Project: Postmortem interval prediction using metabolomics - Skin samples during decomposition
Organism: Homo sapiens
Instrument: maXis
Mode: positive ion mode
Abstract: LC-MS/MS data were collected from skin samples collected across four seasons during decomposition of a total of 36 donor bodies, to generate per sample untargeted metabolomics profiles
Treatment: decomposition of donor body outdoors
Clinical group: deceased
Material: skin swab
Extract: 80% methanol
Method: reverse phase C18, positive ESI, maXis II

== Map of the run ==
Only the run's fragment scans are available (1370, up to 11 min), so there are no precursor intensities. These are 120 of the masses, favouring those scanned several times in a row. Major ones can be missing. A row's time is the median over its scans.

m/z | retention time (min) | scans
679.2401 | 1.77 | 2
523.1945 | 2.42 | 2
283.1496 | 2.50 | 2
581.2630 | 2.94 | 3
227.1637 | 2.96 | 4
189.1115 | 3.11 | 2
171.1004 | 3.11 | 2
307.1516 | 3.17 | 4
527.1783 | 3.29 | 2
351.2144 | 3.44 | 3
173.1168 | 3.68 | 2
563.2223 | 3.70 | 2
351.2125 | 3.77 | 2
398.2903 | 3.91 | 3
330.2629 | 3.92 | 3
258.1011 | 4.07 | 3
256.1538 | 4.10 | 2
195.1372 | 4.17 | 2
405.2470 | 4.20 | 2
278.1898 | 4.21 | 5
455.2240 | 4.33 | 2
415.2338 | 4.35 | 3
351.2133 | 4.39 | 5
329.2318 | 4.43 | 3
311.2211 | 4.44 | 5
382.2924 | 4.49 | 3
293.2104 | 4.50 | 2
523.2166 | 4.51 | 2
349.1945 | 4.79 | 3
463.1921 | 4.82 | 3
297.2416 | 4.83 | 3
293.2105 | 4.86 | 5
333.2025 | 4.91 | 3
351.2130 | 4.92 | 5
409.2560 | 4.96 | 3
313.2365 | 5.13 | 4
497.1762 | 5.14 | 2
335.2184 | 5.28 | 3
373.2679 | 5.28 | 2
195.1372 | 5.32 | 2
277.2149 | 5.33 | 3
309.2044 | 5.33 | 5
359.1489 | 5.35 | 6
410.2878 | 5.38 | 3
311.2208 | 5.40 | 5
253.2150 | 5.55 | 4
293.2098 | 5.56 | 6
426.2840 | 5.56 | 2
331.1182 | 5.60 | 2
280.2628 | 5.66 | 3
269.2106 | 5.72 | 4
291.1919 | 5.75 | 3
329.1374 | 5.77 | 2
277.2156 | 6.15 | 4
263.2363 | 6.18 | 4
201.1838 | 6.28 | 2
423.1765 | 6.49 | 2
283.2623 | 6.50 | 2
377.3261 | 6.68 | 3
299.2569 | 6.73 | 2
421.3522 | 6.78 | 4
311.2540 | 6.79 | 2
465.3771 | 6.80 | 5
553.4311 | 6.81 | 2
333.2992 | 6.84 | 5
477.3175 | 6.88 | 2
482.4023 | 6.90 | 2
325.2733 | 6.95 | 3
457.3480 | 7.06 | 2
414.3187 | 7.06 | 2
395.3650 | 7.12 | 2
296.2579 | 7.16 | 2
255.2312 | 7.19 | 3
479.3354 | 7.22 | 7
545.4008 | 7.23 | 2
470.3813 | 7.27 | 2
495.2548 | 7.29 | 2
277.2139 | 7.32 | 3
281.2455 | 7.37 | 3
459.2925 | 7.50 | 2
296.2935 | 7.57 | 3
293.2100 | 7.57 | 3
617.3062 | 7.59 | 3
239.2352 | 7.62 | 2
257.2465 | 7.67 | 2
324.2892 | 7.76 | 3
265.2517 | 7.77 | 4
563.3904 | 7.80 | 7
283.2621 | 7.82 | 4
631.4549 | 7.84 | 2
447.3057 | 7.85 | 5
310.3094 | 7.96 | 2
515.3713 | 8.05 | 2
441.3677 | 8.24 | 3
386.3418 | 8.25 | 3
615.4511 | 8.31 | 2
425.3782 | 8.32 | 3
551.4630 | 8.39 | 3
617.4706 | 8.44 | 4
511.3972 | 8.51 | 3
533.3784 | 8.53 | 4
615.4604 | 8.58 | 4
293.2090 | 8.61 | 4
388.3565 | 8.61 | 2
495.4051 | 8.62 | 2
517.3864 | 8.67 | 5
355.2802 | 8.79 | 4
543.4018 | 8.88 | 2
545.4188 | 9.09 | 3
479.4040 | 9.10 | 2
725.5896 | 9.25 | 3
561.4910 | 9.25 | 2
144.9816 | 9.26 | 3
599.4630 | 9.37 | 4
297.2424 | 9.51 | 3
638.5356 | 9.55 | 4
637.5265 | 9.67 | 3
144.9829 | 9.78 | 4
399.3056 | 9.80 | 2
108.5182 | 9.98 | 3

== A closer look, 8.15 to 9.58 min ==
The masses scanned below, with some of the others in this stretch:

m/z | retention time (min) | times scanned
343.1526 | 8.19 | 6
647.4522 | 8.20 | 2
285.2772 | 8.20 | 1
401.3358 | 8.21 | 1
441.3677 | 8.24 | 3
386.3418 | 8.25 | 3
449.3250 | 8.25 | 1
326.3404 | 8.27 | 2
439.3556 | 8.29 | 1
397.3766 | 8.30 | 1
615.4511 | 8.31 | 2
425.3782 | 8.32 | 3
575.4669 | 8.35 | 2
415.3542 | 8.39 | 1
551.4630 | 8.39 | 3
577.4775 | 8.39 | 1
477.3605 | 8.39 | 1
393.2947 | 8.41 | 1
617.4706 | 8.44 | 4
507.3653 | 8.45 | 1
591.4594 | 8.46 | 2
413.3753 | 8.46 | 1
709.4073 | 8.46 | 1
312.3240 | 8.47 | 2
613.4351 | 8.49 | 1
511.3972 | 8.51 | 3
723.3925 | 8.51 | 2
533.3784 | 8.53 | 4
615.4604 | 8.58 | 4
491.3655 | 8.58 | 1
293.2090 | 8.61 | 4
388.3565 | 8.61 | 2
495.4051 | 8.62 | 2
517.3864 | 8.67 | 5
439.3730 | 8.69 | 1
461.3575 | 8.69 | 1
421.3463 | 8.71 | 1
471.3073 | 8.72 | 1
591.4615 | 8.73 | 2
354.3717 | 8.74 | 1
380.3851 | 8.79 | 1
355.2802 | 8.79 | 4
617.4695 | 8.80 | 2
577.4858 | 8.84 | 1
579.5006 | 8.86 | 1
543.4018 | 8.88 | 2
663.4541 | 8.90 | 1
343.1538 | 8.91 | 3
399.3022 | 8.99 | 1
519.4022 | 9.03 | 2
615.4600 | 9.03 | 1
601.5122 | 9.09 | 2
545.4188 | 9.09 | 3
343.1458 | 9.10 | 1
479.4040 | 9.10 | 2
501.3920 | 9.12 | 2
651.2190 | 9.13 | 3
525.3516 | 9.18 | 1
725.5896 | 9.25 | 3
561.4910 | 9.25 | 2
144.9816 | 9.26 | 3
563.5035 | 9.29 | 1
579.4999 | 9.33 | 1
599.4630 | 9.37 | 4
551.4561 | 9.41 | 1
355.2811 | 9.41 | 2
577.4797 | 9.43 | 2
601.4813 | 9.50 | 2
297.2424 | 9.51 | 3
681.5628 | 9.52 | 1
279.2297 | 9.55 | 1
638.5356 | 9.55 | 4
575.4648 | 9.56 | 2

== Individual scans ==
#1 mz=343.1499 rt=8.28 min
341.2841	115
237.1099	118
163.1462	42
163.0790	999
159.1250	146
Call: Ion formula C20H23O5+; adduct and structure open. A better scan would help confirm this. Some main peaks are unassigned, so the spectrum may be mixed.

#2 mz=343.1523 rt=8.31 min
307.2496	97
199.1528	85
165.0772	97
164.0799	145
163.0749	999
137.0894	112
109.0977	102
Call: Likely Di(propylene glycol) dibenzoate, CC(COCC(C)OC(=O)c1ccccc1)OC(=O)c1ccccc1 (C20H22O5, [M+H]+). (p = 0.76).
Fragment ions:
  m/z 163.0749 C10H11O2+ (*CC(C)OC(=O)c1ccccc1)
Ranked candidates for C20H22O5 [M+H]+:
  Di(propylene glycol) dibenzoate, CC(COCC(C)OC(=O)c1ccccc1)OC(=O)c1ccccc1, p=0.76
  none of these, p=0.24

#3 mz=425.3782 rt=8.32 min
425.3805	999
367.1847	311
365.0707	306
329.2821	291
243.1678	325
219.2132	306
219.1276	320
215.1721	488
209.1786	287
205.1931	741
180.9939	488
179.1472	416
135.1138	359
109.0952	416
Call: Ion formula C30H49O+; adduct and structure open. A better scan would help confirm this. Some main peaks are unassigned, so the spectrum may be mixed.

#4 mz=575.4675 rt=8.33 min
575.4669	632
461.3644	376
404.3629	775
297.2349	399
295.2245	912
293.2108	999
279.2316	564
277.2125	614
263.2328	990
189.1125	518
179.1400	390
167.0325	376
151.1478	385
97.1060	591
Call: Tentative composition C36H63O5+. Another ion of the same compound would help confirm this. Some main peaks are unassigned, so the spectrum may be mixed.

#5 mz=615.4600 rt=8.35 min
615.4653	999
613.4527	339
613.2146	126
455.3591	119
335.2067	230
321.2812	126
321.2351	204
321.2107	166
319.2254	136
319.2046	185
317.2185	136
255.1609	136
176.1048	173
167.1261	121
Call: Tentative composition C36H64NaO6+. Another ion of the same compound would help confirm this.

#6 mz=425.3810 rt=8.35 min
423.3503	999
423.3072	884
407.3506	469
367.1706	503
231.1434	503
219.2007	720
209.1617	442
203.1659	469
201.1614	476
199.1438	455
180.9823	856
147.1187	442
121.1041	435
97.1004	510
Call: Tentative composition C30H49O+. A better scan would help confirm this. Some main peaks are unassigned, so the spectrum may be mixed.

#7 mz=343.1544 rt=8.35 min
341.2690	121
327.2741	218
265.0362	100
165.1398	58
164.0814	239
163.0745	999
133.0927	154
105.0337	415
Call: [M+H]+ of C20H22O5; probably Di(propylene glycol) dibenzoate, CC(COCC(C)OC(=O)c1ccccc1)OC(=O)c1ccccc1 or a near isomer. (p = 0.87). Class: Benzene and substituted derivatives. A better scan would help confirm this.
Fragment ions:
  m/z 105.0337 C7H5O+
  m/z 163.0745 C10H11O2+ (loss of C10H12O3)
Ranked candidates for C20H22O5 [M+H]+:
  Di(propylene glycol) dibenzoate, CC(COCC(C)OC(=O)c1ccccc1)OC(=O)c1ccccc1, p=0.40
  2-(2-benzoyloxypropoxy)propyl benzoate, CC(COC(=O)c1ccccc1)OCC(C)OC(=O)c1ccccc1, p=0.11
  2-(1-benzoyloxypropan-2-yloxy)propyl benzoate, CC(COC(=O)c1ccccc1)OC(C)COC(=O)c1ccccc1, p=0.05
  3-(3-benzoyloxypropoxy)propyl benzoate, O=C(OCCCOCCCOC(=O)c1ccccc1)c1ccccc1, p=0.05
  none of these, p=0.39

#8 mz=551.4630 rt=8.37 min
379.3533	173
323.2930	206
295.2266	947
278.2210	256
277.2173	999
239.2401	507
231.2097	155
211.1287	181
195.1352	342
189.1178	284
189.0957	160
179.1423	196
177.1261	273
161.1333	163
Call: Ion formula C34H63O5+; adduct and structure open. A better scan would help confirm this. Some main peaks are unassigned, so the spectrum may be mixed.

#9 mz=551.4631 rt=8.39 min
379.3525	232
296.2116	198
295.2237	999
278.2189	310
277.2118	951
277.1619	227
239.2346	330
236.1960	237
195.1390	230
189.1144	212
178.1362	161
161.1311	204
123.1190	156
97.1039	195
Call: Tentative composition C34H63O5+. A better scan would help confirm this. Some main peaks are unassigned, so the spectrum may be mixed.

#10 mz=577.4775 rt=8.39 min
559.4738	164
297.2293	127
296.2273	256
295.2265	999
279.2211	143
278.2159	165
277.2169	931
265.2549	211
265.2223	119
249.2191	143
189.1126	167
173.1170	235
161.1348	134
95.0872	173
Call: Ion formula C36H65O5+; adduct and structure open. (p = 0.98).
Fragment ions:
  m/z 95.0872 C7H11+
  m/z 173.1170 C9H17O3+
  m/z 189.1126 C9H17O4+
  m/z 249.2191 C17H29O+
  m/z 265.2549 C18H33O+
  m/z 277.2169 C18H29O2+
  m/z 295.2265 C18H31O3+
  m/z 559.4738 C36H63O4+ (loss of H2O)

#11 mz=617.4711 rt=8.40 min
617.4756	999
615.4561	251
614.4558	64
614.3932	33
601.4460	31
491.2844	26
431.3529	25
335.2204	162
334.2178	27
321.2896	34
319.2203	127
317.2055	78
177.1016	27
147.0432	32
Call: Tentative composition C38H65O6+. A better scan would help confirm this.

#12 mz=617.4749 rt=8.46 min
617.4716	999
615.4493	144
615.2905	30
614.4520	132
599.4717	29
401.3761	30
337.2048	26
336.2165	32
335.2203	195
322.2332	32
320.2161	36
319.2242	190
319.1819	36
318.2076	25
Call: Tentative composition C38H65O6+. A better scan would help confirm this. (p = 0.72).
Fragment ions:
  m/z 319.2242 C20H31O3+
  m/z 335.2203 C20H31O4+
  m/z 337.2048 C19H29O5+
  m/z 401.3761 C28H49O+
  m/z 599.4717 C38H63O5+ (loss of H2O)
  m/z 617.4716 C38H65O6+ (precursor)

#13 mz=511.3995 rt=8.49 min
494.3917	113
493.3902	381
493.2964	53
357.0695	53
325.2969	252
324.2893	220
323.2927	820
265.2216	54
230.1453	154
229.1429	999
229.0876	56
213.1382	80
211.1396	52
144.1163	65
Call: Likely formula C30H54O6 ([M+H]+, ion C30H55O6+). (p = 0.91). Class: Fatty Acyls. A better scan would help confirm this.
Fragment ions:
  m/z 229.1429 C12H21O4+
  m/z 323.2927 C21H39O2+ (loss of C9H16O4)
  m/z 493.3902 C30H53O5+ (loss of H2O)
Ranked candidates for C30H54O6 [M+H]+:
  CCCCCCCCC=CCCCCCCCC(=O)OCC(C)OC(=O)CCCCCCCC(=O)O (in silico), p=0.05
  CCCCCCCCC=CCCCCCCCC(=O)OCCCOC(=O)CCCCCCCC(=O)O (in silico), p=0.04
  CCCCCCCCC=CCCCCCCCC(=O)OC(C)COC(=O)CCCCCCCC(=O)O (in silico), p=0.04
  none of these, p=0.87

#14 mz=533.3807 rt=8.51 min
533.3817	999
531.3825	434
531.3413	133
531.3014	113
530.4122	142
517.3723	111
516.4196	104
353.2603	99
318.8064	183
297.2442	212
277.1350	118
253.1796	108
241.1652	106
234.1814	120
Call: Comes out with scan 13, and together they fit one molecule, C30H54O6, as [M+H]+ there and [M+Na]+ here. That would make the ion C30H54NaO6+.

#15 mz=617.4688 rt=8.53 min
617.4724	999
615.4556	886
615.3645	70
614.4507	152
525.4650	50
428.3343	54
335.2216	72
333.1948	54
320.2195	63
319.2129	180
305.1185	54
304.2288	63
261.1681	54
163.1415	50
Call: Tentative composition C38H65O6+. A better scan would help confirm this.

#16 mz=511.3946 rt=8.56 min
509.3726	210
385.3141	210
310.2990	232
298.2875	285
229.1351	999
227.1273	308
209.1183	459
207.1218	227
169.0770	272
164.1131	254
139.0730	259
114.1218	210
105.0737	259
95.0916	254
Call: Tentative composition C30H55O6+. A better scan would help confirm this. Some main peaks are unassigned, so the spectrum may be mixed.

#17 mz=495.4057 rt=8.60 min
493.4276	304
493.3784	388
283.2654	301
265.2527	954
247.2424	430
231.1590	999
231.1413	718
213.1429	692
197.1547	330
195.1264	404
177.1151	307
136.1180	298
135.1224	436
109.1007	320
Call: No formula scored well. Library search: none.

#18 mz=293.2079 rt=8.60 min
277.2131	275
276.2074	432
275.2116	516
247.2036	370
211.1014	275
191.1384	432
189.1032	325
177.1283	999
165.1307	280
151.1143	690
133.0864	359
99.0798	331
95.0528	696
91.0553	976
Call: Tentative composition C18H29O3+. A better scan would help confirm this.

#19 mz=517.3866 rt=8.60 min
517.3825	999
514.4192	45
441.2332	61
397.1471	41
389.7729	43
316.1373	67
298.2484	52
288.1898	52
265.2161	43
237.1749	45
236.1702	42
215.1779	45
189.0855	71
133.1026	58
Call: Tentative composition C30H54NaO5+. A better scan would help confirm this.

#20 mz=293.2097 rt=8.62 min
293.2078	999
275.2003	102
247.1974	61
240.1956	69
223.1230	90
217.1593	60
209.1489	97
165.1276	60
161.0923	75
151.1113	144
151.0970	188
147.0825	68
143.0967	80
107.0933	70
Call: Tentative composition C18H29O3+. A better scan would help confirm this.

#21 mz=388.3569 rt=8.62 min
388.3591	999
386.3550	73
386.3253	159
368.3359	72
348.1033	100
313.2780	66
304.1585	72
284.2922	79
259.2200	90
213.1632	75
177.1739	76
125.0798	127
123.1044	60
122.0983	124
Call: Tentative composition C26H46NO+. A better scan would help confirm this.

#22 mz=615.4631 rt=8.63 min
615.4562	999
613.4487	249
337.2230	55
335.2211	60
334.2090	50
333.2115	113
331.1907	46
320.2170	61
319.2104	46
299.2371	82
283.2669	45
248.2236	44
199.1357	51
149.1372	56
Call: Tentative composition C36H64NaO6+. Another ion of the same compound would help confirm this.

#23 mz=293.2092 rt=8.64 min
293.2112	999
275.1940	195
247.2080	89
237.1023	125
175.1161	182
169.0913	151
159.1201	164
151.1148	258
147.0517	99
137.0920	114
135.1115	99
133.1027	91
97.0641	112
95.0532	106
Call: Tentative composition C18H29O3+. A better scan would help confirm this. Some main peaks are unassigned, so the spectrum may be mixed.

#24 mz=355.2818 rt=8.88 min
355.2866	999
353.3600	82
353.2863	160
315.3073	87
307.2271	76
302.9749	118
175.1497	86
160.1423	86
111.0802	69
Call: Tentative composition C21H39O4+. A better scan would help confirm this.

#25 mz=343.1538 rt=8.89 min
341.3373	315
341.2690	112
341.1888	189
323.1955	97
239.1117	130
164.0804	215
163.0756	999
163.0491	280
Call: [M+H]+ of C20H22O5; best candidate, uncertain: Di(propylene glycol) dibenzoate, CC(COCC(C)OC(=O)c1ccccc1)OC(=O)c1ccccc1. Some main peaks are unassigned, so the spectrum may be mixed.

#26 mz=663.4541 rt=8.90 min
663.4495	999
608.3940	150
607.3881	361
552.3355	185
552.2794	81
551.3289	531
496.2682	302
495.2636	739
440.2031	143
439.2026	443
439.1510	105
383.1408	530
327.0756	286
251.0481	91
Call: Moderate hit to Tris(2,4-di-tert-butylphenyl)phosphate, CC(C)(C)c1ccc(OP(=O)(Oc2ccc(C(C)(C)C)cc2C(C)(C)C)Oc2ccc(C(C)(C)C)cc2C(C)(C)C)c(C(C)(C)C)c1; C42H63O4P as [M+H]+. The formula is firmer than the structure.
Fragment ions:
  m/z 327.0756 C18H16O4P+
  m/z 383.1408 C22H24O4P+
  m/z 439.2026 C26H32O4P+
  m/z 495.2636 C30H40O4P+ (loss of C12H24)
  m/z 551.3289 C34H48O4P+ (loss of C8H16)
  m/z 607.3881 C38H56O4P+ (loss of C4H8)
  m/z 663.4495 C42H64O4P+ (precursor)

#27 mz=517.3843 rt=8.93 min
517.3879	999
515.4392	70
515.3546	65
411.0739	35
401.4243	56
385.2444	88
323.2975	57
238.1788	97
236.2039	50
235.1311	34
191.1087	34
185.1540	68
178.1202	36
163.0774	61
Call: Tentative composition C30H54NaO5+. A better scan would help confirm this.

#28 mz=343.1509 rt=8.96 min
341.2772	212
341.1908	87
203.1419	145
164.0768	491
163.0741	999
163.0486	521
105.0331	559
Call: [M+H]+ of C20H22O5; probably Di(propylene glycol) dibenzoate, CC(COCC(C)OC(=O)c1ccccc1)OC(=O)c1ccccc1 or a near isomer. (p = 0.86). Class: Benzene and substituted derivatives. A better scan would help confirm this.
Fragment ions:
  m/z 105.0331 C7H5O+
  m/z 163.0741 C10H11O2+ (loss of C10H12O3)
  m/z 203.1419 C14H19O+ (loss of C6H4O4)
Ranked candidates for C20H22O5 [M+H]+:
  Di(propylene glycol) dibenzoate, CC(COCC(C)OC(=O)c1ccccc1)OC(=O)c1ccccc1, p=0.40
  2-(2-benzoyloxypropoxy)propyl benzoate, CC(COC(=O)c1ccccc1)OCC(C)OC(=O)c1ccccc1, p=0.11
  2-(1-benzoyloxypropan-2-yloxy)propyl benzoate, CC(COC(=O)c1ccccc1)OC(C)COC(=O)c1ccccc1, p=0.05
  3-(3-benzoyloxypropoxy)propyl benzoate, O=C(OCCCOCCCOC(=O)c1ccccc1)c1ccccc1, p=0.05
  none of these, p=0.39

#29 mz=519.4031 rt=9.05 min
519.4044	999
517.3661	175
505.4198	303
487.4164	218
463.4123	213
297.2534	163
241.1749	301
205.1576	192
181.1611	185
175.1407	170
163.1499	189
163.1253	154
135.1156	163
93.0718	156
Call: Small ions: 163.1499 C12H19+. No formula scored well. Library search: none.

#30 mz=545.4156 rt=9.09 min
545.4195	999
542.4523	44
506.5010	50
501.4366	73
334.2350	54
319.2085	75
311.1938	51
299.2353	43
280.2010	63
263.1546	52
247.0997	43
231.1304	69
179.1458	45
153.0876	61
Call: Tentative composition C32H58NaO5+. Another ion of the same compound would help confirm this.

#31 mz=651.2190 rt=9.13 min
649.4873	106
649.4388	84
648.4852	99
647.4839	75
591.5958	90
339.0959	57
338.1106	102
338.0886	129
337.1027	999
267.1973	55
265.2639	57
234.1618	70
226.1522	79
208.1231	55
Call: Ion formula C36H36NaO10+; adduct and structure open. A better scan would help confirm this. (p = 0.94).
Fragment ions:
  m/z 267.1973 C16H27O3+
  m/z 339.0959 C21H16NaO3+

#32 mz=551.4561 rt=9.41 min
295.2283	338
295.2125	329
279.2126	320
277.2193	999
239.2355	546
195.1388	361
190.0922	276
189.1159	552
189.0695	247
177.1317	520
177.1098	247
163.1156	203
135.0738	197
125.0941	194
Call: No formula scored well. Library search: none.

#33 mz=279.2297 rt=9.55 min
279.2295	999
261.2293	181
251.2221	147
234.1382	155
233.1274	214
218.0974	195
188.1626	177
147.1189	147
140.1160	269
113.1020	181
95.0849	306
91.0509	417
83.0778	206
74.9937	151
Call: Tentative composition C18H31O2+. Another ion of the same compound would help confirm this. Some main peaks are unassigned, so the spectrum may be mixed.

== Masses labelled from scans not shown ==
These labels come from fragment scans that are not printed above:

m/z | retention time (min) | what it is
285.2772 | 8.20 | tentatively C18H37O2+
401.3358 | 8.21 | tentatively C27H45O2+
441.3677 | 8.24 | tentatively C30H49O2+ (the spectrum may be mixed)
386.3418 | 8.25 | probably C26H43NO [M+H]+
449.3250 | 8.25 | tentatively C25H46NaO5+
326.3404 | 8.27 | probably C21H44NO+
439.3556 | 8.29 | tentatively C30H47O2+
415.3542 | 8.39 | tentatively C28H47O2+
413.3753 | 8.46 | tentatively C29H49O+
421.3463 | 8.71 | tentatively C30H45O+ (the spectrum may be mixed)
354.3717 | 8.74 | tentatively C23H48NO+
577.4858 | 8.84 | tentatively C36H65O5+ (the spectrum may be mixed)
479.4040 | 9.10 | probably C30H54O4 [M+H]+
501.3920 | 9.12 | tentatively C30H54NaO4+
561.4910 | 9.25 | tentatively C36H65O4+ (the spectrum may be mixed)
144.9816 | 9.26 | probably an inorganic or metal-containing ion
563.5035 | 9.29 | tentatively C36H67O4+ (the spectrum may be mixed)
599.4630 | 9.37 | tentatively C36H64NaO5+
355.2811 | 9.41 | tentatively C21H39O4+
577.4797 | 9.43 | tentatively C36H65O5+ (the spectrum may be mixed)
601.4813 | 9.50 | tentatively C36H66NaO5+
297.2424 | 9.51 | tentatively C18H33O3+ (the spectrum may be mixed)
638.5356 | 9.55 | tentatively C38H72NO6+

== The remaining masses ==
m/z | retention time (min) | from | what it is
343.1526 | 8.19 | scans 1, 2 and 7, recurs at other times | likely Di(propylene glycol) dibenzoate, C20H22O5 [M+H]+, usually a lab contaminant (perhaps background, or a peak's tail)
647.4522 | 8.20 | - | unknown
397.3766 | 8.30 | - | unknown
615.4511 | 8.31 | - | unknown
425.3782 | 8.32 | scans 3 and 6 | probably C30H49O+ (the spectrum may be mixed)
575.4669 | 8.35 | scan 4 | tentatively C36H63O5+ (the spectrum may be mixed)
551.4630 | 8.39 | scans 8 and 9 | probably C34H63O5+ (the spectrum may be mixed)
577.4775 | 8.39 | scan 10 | C36H65O5+
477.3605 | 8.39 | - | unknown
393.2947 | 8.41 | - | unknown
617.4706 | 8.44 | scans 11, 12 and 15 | tentatively C38H65O6+
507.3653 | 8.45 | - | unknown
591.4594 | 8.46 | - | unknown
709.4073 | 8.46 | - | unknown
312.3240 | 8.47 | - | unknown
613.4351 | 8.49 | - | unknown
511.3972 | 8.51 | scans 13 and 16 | probably C30H54O6 [M+H]+
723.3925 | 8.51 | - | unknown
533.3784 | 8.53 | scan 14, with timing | probably [M+Na]+ of the molecule that gives 511.3972 (C30H54O6)
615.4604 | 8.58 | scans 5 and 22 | tentatively C36H64NaO6+
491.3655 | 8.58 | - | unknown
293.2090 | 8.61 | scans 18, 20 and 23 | tentatively C18H29O3+
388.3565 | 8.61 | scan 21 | tentatively C26H46NO+
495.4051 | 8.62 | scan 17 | unknown
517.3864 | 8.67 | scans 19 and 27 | tentatively C30H54NaO5+
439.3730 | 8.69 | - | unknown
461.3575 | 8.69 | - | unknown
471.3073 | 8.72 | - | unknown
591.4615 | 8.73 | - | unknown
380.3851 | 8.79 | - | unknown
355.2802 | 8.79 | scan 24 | tentatively C21H39O4+
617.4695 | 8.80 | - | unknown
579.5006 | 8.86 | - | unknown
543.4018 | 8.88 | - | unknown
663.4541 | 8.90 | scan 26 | tentatively Tris(2,4-di-tert-butylphenyl)phosphate or an isomer, C42H63O4P [M+H]+, usually a lab contaminant
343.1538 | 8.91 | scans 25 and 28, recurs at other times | likely Di(propylene glycol) dibenzoate or an isomer, C20H22O5 [M+H]+, usually a lab contaminant (perhaps background, or a peak's tail)
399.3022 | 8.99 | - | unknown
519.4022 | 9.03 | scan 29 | unknown
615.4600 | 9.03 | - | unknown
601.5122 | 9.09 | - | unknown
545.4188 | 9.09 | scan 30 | tentatively C32H58NaO5+
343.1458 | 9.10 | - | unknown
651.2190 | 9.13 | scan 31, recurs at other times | probably C36H36NaO10+ (perhaps background, or a peak's tail)
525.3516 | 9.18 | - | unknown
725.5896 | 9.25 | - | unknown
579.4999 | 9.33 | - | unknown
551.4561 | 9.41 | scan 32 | unknown
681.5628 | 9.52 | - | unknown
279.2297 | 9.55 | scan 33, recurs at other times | tentatively C18H31O2+ (the spectrum may be mixed) (perhaps background, or a peak's tail)
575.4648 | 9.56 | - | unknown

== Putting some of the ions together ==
- At 8.51 min, 2 masses probably come from one molecule, C30H54O6: 511.3972 [M+H]+ and 533.3784 [M+Na]+.